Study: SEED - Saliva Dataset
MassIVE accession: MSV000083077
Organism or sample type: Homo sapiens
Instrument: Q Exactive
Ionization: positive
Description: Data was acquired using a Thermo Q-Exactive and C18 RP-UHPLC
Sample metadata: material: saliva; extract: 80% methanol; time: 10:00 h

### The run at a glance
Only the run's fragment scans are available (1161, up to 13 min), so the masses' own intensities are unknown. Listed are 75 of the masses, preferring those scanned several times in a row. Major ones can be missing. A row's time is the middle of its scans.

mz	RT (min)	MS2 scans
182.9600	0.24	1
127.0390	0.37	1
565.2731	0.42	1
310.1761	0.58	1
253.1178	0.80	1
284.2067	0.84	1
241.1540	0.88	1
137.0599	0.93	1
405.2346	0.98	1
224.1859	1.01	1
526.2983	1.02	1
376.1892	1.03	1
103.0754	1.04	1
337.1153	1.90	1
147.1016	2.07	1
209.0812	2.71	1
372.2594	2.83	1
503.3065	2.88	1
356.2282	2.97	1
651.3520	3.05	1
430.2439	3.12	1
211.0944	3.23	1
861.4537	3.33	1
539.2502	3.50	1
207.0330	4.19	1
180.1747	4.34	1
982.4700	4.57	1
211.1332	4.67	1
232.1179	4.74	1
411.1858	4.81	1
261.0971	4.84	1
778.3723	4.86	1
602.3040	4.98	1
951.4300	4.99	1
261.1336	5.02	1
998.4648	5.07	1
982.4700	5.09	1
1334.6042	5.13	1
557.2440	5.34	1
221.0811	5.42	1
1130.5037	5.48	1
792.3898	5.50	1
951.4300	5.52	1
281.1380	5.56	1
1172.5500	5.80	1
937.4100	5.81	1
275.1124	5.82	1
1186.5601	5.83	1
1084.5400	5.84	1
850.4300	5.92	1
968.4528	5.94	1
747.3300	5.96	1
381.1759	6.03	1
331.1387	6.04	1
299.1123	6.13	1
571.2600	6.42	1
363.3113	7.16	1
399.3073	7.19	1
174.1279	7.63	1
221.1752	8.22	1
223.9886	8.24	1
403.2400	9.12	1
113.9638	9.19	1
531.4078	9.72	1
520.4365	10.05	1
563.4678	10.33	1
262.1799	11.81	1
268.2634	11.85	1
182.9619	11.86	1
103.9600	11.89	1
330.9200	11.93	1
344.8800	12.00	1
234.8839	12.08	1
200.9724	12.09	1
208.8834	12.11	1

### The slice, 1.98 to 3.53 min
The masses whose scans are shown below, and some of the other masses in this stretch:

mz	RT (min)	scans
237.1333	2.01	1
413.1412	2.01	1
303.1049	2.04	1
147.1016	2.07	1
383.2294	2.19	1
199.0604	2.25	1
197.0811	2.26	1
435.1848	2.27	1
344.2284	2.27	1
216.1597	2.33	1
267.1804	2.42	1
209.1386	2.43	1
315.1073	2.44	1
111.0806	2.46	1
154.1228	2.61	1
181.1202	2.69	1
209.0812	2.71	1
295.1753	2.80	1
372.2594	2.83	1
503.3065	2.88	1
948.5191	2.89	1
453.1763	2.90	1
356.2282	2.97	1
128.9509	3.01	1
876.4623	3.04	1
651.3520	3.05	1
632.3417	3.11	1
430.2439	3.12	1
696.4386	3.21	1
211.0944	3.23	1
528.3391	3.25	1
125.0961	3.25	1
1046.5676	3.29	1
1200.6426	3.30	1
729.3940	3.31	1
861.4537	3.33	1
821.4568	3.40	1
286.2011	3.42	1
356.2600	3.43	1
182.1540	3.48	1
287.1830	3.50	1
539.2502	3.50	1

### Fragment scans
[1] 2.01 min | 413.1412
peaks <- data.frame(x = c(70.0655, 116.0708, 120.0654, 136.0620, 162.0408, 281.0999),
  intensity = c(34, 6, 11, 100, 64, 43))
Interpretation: [M+H]+ of C15H20N6O8, probably N6-Threonylcarbamoyladenosine, CC(O)C(NC(=O)Nc1ncnc2c1ncn2C1OC(CO)C(O)C1O)C(=O)O. Class: Purine nucleosides.
Candidates for C15H20N6O8 [M+H]+, with the chance of each:
- N6-Threonylcarbamoyladenosine, CC(O)C(NC(=O)Nc1ncnc2c1ncn2C1OC(CO)C(O)C1O)C(=O)O: 0.75
- something else: 0.25
Peak assignments:
- 70.0655 C4H8N+
- 116.0708 C5H10NO2+
- 120.0654 C4H10NO3+ (*NC(C(=O)O)C(C)O)
- 136.0620 C5H6N5+ protonated adenine
- 281.0999 C10H13N6O4+ (*n1cnc2c(NC(=O)NC(C(=O)O)C(C)O)ncnc21)

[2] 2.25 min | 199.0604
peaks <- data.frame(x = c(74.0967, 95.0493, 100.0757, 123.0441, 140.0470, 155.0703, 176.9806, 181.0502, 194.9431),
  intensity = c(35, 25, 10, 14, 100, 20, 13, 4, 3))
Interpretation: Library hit: Syringic acid; C9H10O5; [M+H]+; COc1cc(C(=O)O)cc(OC)c1O. Class: Benzenoids / Benzene and substituted derivatives.
Peak assignments:
- 95.0493 C6H7O+
- 123.0441 C7H7O2+
- 140.0470 C7H8O3+•
- 155.0703 C8H11O3+
- 181.0502 C9H9O4+

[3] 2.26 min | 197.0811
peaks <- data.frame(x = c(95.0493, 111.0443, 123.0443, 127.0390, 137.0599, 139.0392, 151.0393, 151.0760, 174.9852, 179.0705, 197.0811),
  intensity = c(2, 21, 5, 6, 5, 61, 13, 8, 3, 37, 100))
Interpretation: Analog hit: 3,4-Dihydroxymandelic acid | O=C(O)C(O)c1ccc(O)c(O)c1 | [M+H-H2O]+ | delta +30.0470 | +C2H6. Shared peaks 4, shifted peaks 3. That gives C10H13O4+. Treat the relationship as a lead only.
Peak assignments:
- 95.0493 C6H7O+
- 111.0443 C6H7O2+
- 139.0392 C7H7O3+
- 151.0760 C9H11O2+
- 179.0705 C10H11O3+
- 197.0811 C10H13O4+ precursor

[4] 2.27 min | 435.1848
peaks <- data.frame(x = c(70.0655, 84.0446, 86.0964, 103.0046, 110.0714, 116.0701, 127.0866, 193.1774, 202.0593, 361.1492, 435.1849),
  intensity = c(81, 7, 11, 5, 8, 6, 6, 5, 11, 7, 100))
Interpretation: By mass alone: 127.0866 C6H11N2O+, 110.0714 C5H8N3+, 86.0964 C5H12N+, 84.0446 C4H6NO+, 70.0655 C4H8N+. Often a marker: 70.0655 (proline immonium); isomers are possible.

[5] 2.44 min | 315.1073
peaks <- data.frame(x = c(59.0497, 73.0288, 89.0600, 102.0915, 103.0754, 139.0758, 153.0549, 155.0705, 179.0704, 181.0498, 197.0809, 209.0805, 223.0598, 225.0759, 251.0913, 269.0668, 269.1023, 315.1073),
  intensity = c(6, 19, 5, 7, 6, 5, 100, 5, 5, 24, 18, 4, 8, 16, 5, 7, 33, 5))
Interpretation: Tentative composition C14H19O8+.
Peak assignments:
- 59.0497 C3H7O+
- 73.0288 C3H5O2+
- 89.0600 C4H9O2+
- 103.0754 C5H11O2+
- 139.0758 C8H11O2+
- 153.0549 C8H9O3+
- 155.0705 C8H11O3+
- 179.0704 C10H11O3+
- 181.0498 C9H9O4+
- 197.0809 C10H13O4+
- 209.0805 C11H13O4+
- 223.0598 C11H11O5+
- 225.0759 C11H13O5+
- 251.0913 C13H15O5+
- 269.0668 C12H13O7+
- 269.1023 C13H17O6+
- 315.1073 C14H19O8+ precursor

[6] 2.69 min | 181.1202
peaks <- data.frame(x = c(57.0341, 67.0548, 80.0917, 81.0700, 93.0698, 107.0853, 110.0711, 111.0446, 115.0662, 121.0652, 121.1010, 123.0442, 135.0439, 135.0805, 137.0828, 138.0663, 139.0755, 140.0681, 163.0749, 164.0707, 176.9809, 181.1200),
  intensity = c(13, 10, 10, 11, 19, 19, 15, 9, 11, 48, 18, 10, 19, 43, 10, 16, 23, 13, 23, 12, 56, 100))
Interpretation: By mass alone: 138.0663 C6H8N3O+, 135.0805 C9H11O+, 121.1010 C9H13+, 121.0652 C8H9O+, 110.0711 C5H8N3+, 107.0853 C8H11+, 57.0341 C3H5O+. Often a marker: 110.0711 (histidine immonium); isomers are possible.

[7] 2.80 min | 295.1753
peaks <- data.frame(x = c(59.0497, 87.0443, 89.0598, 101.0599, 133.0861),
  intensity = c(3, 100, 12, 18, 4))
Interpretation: Ion C13H27O7+, likely [M+H]+ of C13H26O7; structure open.
Peak assignments:
- 87.0443 C4H7O2+
- 89.0598 C4H9O2+
- 101.0599 C5H9O2+
- 133.0861 C6H13O3+

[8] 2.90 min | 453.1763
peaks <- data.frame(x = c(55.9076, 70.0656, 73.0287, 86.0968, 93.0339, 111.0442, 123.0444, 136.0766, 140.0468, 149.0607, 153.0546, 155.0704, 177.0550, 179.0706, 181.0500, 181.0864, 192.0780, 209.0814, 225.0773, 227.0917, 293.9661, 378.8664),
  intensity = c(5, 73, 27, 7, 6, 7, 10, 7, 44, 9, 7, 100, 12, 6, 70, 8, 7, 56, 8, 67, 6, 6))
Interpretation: Possibly a dimer of the ion at 227.0917. By mass alone: 155.0704 C8H11O3+, 153.0546 C8H9O3+, 123.0444 C7H7O2+, 111.0442 C6H7O2+, 93.0339 C6H5O+, 86.0968 C5H12N+, 73.0287 C3H5O2+, 70.0656 C4H8N+. Often a marker: 70.0656 (proline immonium); isomers are possible.

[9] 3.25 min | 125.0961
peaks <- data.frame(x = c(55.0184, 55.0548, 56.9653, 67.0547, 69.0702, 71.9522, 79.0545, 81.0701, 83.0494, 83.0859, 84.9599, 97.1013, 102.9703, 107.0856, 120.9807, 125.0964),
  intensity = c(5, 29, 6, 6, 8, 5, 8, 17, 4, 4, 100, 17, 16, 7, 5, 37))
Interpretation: Ion C8H13O+, likely [M+H]+ of C8H12O; structure open. Much of the strong signal is not assigned to this ion.

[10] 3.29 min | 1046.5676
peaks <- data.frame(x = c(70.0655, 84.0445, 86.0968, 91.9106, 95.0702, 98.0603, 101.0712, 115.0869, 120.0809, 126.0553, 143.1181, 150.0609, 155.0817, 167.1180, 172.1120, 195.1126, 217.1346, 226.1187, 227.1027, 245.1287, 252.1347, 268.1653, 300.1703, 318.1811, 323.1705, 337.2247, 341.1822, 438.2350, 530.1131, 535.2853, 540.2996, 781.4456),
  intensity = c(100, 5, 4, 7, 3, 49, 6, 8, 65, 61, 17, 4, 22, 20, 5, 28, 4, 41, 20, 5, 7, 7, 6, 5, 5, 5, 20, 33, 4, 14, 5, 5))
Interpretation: By mass alone: 172.1120 C12H14N+, 167.1180 C9H15N2O+, 155.0817 C7H11N2O2+, 143.1181 C7H15N2O+, 126.0553 C6H8NO2+, 120.0809 C8H10N+, 115.0869 C5H11N2O+, 101.0712 C4H9N2O+, 98.0603 C5H8NO+, 70.0655 C4H8N+. Often a marker: 120.0809 (phenylalanine immonium), 70.0655 (proline immonium); isomers are possible.

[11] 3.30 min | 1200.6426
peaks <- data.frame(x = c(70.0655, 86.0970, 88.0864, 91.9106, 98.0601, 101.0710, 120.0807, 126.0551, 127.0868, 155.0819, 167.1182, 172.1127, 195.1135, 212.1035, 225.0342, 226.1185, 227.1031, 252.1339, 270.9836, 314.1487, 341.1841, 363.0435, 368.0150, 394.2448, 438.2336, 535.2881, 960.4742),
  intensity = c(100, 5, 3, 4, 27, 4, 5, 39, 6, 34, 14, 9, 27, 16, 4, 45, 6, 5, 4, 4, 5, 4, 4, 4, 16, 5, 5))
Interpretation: Tentative composition C59H86N13O14+.
Peak assignments:
- 70.0655 C4H8N+
- 86.0970 C5H12N+
- 98.0601 C5H8NO+
- 120.0807 C8H10N+
- 126.0551 C6H8NO2+
- 127.0868 C6H11N2O+
- 155.0819 C7H11N2O2+
- 167.1182 C9H15N2O+
- 172.1127 C12H14N+
- 195.1135 C10H15N2O2+
- 212.1035 C9H14N3O3+
- 226.1185 C10H16N3O3+
- 227.1031 C10H15N2O4+
- 252.1339 C12H18N3O3+
- 341.1841 C16H21N8O+

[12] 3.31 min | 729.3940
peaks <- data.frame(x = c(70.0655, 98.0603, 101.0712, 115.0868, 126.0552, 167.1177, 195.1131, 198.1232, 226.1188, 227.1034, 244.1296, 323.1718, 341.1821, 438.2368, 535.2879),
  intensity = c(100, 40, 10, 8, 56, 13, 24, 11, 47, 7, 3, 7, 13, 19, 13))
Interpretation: Ion C35H53N8O9+, likely [M+H]+ of C35H52N8O9; structure open. Class: Polypeptides.
Candidates for C35H52N8O9 [M+H]+, with the chance of each:
- NC(=O)CCC(NC(=O)C1CCCN1C(=O)C1CCCN1C(=O)C1CCCN1C(=O)C1CCCN1C(=O)C1CCCN1)C(=O)N1CCCC1C(=O)O (in silico): 0.15
- something else: 0.85
Peak assignments:
- 70.0655 C4H8N+
- 98.0603 C5H8NO+
- 101.0712 C4H9N2O+
- 115.0868 C5H11N2O+
- 126.0552 C6H8NO2+
- 167.1177 C9H15N2O+
- 195.1131 C10H15N2O2+
- 198.1232 C9H16N3O2+
- 226.1188 C10H16N3O3+
- 323.1718 C15H23N4O4+
- 535.2879 C25H39N6O7+

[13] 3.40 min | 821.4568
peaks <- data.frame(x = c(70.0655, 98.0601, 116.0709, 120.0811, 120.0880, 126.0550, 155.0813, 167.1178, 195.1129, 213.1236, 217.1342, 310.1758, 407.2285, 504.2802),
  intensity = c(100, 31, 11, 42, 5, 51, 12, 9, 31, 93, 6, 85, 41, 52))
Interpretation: Ion C42H61N8O9+, likely [M+H]+ of C42H60N8O9; structure open. Class: Polypeptides.
Peak assignments:
- 70.0655 C4H8N+
- 98.0601 C5H8NO+
- 116.0709 C5H10NO2+
- 120.0811 C8H10N+
- 126.0550 C6H8NO2+
- 155.0813 C7H11N2O2+
- 167.1178 C9H15N2O+
- 195.1129 C10H15N2O2+
- 213.1236 C10H17N2O3+
- 217.1342 C13H17N2O+
- 310.1758 C15H24N3O4+

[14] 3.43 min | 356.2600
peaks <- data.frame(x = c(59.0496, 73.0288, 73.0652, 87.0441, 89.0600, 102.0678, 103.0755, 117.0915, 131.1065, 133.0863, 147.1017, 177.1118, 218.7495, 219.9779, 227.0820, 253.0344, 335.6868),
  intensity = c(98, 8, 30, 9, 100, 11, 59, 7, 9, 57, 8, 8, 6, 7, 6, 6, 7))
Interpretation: By mass alone: 147.1017 C7H15O3+, 133.0863 C6H13O3+, 131.1065 C7H15O2+, 117.0915 C6H13O2+, 103.0755 C5H11O2+, 89.0600 C4H9O2+, 87.0441 C4H7O2+, 73.0652 C4H9O+, 73.0288 C3H5O2+, 59.0496 C3H7O+. Often a marker: 133.0863 (polyethylene glycol unit), 89.0600 (polyethylene glycol unit); isomers are possible.

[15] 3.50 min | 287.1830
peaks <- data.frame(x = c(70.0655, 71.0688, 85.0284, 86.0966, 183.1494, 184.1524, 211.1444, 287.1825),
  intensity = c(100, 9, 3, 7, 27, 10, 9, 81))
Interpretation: By mass alone: 86.0966 C5H12N+, 70.0655 C4H8N+. Often a marker: 70.0655 (proline immonium); isomers are possible.

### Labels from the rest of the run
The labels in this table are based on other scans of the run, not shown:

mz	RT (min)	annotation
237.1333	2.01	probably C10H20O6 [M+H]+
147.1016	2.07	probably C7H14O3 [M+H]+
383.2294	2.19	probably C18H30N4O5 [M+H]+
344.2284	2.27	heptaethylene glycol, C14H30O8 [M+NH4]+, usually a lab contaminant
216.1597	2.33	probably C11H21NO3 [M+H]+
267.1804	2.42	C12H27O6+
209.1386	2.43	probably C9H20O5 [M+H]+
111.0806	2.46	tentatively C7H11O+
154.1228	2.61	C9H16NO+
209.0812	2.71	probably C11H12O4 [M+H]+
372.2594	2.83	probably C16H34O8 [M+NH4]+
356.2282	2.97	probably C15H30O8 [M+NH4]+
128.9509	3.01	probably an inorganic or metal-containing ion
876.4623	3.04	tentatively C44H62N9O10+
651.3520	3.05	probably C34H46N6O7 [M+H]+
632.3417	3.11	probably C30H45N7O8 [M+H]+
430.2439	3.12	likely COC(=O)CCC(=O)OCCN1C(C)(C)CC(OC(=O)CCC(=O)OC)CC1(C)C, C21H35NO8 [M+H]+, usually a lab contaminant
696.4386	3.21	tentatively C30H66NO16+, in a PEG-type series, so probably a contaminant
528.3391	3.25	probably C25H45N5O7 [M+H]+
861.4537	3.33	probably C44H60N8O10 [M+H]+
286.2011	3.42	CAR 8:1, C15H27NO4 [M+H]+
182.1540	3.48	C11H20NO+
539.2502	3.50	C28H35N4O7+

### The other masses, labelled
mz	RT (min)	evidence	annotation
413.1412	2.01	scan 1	likely N6-Threonylcarbamoyladenosine, C15H20N6O8 [M+H]+
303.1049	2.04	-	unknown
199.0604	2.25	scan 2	putatively Syringic acid, C9H10O5 [M+H]+
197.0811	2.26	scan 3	C10H13O4+
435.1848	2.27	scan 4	unknown
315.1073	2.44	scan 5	tentatively C14H19O8+
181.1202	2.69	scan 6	unknown
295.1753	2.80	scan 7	probably C13H26O7 [M+H]+
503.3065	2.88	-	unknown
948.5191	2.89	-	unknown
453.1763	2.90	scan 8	unknown
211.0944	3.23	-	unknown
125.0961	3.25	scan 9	probably C8H12O [M+H]+ (the spectrum may be mixed)
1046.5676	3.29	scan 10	unknown
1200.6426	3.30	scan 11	tentatively C59H86N13O14+
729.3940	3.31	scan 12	probably C35H52N8O9 [M+H]+
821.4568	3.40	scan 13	probably C42H60N8O9 [M+H]+
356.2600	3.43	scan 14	unknown
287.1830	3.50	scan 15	unknown